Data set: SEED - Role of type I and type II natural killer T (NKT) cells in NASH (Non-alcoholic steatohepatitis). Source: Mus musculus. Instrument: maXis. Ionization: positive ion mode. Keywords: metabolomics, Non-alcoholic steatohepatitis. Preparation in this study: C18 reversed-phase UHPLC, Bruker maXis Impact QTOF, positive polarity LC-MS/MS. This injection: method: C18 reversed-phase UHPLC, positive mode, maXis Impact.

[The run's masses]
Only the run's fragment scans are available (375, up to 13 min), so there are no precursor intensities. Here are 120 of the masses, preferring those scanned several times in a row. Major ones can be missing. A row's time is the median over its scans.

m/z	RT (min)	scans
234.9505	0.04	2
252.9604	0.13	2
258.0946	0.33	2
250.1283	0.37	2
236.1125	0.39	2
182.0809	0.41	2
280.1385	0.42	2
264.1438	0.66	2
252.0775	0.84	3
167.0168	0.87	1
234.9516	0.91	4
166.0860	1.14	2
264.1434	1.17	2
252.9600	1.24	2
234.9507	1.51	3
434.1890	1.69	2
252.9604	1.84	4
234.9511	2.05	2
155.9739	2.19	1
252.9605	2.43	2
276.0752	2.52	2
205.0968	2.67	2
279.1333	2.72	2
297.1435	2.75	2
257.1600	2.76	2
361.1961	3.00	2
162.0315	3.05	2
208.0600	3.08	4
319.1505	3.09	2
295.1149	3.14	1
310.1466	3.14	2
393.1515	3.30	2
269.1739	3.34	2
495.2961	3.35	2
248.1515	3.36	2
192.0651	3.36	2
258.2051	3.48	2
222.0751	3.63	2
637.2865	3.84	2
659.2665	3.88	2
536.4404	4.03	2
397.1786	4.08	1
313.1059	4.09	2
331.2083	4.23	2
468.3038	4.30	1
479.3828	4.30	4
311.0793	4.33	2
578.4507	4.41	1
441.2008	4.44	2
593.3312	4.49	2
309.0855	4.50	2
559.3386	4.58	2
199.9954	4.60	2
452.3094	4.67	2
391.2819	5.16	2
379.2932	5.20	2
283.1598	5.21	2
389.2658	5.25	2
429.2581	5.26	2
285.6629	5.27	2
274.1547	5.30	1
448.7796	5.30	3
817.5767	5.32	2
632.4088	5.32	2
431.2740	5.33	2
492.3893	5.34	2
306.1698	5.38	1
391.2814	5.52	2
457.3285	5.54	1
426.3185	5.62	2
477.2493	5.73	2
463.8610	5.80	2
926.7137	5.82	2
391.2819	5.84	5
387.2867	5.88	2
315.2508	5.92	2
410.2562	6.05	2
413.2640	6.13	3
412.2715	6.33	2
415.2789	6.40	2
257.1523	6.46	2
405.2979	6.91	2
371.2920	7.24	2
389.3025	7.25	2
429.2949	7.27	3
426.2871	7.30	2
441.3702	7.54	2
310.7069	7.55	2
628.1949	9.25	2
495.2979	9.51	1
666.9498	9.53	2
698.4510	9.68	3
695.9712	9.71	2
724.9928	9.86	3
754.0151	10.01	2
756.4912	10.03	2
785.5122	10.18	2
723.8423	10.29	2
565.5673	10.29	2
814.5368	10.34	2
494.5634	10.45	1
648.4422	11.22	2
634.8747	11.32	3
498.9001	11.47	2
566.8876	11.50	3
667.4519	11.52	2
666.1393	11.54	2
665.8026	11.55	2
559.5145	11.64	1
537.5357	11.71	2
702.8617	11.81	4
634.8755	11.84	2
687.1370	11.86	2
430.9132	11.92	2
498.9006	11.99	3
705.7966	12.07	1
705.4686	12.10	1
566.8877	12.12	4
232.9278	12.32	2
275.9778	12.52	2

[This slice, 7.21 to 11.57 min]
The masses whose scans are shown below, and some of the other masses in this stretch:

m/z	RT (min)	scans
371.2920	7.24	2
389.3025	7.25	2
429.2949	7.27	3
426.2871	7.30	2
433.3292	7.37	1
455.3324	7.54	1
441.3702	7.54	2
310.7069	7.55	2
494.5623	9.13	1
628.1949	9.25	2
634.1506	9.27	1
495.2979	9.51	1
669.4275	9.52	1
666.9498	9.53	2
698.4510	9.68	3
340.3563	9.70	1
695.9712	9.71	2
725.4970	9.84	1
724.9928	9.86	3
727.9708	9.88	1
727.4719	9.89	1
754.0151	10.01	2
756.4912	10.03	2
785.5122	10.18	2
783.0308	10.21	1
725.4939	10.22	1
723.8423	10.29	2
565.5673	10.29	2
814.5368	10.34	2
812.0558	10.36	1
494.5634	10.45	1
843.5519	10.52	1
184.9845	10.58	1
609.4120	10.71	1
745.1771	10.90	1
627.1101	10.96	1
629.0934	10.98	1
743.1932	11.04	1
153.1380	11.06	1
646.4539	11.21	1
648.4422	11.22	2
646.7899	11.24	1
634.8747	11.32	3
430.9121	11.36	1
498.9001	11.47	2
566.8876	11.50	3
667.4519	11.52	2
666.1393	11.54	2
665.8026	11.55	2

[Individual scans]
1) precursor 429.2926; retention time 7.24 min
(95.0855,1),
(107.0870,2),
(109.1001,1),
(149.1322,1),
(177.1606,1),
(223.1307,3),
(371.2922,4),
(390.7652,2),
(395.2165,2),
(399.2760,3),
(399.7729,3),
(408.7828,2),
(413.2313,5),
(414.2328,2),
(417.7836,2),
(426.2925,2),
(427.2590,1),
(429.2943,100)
Tentative composition C25H42NaO4+. A better scan would help confirm this.

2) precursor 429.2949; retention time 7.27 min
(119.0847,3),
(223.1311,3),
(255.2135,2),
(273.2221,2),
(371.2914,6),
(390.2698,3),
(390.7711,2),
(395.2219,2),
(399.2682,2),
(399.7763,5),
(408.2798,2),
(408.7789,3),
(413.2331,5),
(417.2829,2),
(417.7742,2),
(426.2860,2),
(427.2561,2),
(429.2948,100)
Tentative composition C25H42NaO4+. A better scan would help confirm this.

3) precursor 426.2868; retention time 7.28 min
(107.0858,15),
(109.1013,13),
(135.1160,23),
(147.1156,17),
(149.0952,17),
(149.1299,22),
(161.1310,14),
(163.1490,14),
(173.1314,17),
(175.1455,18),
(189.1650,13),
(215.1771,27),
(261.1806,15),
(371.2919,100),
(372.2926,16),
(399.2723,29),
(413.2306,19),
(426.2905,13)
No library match. Formula: undetermined. Low-mass fragments fit 135.1160 C10H15+, 109.1013 C8H13+, 107.0858 C8H11+.

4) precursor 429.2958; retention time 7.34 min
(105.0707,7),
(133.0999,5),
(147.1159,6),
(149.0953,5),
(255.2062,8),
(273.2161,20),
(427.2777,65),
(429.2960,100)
Tentative composition C25H42NaO4+. A better scan would help confirm this.

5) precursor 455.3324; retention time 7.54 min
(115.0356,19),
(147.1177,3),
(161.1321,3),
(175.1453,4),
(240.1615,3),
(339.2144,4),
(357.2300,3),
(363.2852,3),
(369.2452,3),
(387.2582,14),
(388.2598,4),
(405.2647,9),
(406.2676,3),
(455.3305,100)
The ion is C24H48NaO6+. A better scan would help confirm this.

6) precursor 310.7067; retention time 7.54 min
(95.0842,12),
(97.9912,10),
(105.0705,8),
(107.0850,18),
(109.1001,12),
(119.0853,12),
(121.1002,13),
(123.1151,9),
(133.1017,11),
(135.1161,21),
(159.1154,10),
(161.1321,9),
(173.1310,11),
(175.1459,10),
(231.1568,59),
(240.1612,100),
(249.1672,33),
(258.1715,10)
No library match. Formula: undetermined. Low-mass fragments fit 107.0850 C8H11+, 105.0705 C8H9+.

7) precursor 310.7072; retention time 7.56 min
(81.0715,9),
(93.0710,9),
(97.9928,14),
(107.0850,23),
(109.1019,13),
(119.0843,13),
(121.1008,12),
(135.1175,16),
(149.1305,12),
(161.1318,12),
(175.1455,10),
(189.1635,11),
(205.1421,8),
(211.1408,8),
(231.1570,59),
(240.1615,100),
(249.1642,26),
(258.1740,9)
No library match. Formula: undetermined. Low-mass fragments fit 109.1019 C8H13+, 107.0850 C8H11+.

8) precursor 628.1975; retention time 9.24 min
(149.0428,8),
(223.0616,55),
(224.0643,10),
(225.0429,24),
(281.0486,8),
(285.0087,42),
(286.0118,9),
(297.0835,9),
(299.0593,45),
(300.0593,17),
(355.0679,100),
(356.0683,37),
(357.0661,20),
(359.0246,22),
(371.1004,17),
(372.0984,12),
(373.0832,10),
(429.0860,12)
Reads as siloxane background ion. Confidence 0.95.

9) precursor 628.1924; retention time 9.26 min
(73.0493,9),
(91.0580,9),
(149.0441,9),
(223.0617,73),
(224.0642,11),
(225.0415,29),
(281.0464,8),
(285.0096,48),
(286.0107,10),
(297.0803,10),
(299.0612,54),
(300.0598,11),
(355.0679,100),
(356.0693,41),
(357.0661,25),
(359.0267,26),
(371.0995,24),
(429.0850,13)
Reads as siloxane background ion. Confidence 0.95.

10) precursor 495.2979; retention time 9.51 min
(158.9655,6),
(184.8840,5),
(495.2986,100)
Tentative composition C33H39N2O2+. A better scan would help confirm this.

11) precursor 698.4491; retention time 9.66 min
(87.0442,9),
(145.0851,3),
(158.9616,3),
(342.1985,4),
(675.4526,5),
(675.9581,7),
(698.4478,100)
Reads as siloxane background ion. A better scan would help confirm this. Confidence 0.93.

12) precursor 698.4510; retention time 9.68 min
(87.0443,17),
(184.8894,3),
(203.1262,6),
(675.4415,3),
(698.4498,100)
Reads as siloxane background ion. A better scan would help confirm this. Confidence 0.93.

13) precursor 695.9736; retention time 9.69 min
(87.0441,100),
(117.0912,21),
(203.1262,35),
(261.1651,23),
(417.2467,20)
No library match. Formula: undetermined. Low-mass fragments fit 117.0912 C6H13O2+, 87.0441 C4H7O2+.

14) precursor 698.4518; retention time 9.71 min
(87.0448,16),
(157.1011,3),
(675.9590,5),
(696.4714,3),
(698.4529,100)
Reads as siloxane background ion. A better scan would help confirm this. Confidence 0.93.

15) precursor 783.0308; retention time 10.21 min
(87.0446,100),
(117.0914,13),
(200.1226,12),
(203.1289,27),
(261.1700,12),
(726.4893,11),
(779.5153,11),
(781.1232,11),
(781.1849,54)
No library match. Formula: undetermined. Low-mass fragments fit 117.0914 C6H13O2+, 87.0446 C4H7O2+.

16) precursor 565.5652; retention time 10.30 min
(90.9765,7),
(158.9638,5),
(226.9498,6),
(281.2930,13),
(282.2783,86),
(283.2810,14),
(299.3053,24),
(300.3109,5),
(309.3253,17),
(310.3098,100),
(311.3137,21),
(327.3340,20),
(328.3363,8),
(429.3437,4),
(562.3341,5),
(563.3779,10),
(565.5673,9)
Likely N-[2-(hexadecanoylamino)ethyl]octadecanamide, CCCCCCCCCCCCCCCCCC(=O)NCCNC(=O)CCCCCCCCCCCCCCC or a close isomer (C36H72N2O2, [M+H]+). Confidence 0.73. Class: Fatty Acyls.
Fragment ions:
- 565.5673 = C36H73N2O2+ precursor
- 327.3340 = C20H43N2O+
- 310.3098 = C20H40NO+
- 309.3253 = C20H41N2+
- 299.3053 = C18H39N2O+
- 282.2783 = C18H36NO+
- 281.2930 = C18H37N2+

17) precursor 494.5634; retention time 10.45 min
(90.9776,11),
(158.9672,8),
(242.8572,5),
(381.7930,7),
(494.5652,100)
Tentative composition C34H72N+.

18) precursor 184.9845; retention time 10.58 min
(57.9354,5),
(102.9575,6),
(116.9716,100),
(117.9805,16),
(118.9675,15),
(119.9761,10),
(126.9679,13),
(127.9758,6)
Reads as inorganic or metal-containing ion. Confidence 0.80.

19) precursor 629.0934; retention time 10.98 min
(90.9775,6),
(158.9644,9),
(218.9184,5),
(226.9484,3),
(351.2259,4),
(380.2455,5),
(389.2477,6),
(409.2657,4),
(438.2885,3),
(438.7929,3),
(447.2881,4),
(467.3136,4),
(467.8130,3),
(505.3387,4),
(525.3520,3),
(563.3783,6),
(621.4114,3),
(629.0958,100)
Reads as inorganic or metal-containing ion. A better scan would help confirm this. Confidence 0.71.

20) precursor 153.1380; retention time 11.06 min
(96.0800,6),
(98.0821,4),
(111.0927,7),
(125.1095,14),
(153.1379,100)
The ion is C9H17N2+. A better scan would help confirm this.

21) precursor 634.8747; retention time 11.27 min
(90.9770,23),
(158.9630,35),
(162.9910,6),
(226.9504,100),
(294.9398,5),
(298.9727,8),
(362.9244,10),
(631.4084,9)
Reads as salt cluster ion. Confidence 0.80.

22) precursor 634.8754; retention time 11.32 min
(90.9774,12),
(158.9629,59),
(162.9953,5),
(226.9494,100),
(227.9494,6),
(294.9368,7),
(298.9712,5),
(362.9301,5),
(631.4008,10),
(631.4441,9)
Reads as salt cluster ion. Confidence 0.80.

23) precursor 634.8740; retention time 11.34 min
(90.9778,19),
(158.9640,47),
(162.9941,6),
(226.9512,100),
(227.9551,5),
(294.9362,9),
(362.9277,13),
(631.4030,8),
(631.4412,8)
Reads as salt cluster ion. Confidence 0.80.

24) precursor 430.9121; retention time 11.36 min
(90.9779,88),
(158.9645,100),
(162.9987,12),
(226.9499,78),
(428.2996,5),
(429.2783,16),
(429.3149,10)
Reads as salt cluster ion. Confidence 0.84.

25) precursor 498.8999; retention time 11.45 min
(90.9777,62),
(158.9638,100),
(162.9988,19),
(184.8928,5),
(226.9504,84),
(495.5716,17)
Reads as salt cluster ion. Confidence 0.96.

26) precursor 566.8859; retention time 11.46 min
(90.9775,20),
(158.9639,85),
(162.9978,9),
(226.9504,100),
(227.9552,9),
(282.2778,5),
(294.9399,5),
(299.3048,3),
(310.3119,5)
Reads as salt cluster ion. Confidence 0.80.

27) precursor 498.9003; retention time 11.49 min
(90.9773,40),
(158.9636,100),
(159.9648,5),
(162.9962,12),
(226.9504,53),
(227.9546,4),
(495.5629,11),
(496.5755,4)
Reads as salt cluster ion. Confidence 0.96.

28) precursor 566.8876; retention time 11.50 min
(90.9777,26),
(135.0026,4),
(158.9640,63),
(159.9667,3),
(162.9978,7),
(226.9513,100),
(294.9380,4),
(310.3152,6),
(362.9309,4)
Reads as salt cluster ion. Confidence 0.80.

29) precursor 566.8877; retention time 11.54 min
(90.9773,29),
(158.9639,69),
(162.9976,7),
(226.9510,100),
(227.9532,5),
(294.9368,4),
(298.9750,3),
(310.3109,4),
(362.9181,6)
Reads as salt cluster ion. Confidence 0.80.

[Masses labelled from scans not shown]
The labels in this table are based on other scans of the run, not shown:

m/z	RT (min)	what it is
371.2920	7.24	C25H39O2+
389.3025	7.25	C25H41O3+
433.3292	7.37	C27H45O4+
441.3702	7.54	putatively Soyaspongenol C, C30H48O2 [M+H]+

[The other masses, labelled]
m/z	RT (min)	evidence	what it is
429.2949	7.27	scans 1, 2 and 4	tentatively C25H42NaO4+
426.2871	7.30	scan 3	no label
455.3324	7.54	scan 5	probably C24H48NaO6+
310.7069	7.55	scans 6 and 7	no label
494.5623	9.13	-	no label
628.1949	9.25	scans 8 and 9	probably a siloxane background ion
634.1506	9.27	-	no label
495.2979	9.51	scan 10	tentatively C33H39N2O2+
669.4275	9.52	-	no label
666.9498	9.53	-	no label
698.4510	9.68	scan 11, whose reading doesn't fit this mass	no label
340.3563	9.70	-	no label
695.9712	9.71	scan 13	no label
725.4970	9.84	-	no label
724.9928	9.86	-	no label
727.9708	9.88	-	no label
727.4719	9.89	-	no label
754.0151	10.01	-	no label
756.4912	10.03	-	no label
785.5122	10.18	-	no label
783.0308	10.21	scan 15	no label
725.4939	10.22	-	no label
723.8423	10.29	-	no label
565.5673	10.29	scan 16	likely N-[2-(hexadecanoylamino)ethyl]octadecanamide or an isomer, C36H72N2O2 [M+H]+, usually a lab contaminant
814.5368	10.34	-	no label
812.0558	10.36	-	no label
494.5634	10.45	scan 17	tentatively C34H72N+
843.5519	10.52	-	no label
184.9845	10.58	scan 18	probably an inorganic or metal-containing ion
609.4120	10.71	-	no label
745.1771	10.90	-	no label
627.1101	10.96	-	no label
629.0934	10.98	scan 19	probably an inorganic or metal-containing ion
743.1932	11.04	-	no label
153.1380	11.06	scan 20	probably C9H17N2+
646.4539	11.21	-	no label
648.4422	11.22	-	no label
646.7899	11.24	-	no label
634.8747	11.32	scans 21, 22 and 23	probably a salt cluster ion
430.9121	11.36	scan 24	probably a salt cluster ion
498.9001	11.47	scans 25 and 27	probably a salt cluster ion
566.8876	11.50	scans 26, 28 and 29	probably a salt cluster ion
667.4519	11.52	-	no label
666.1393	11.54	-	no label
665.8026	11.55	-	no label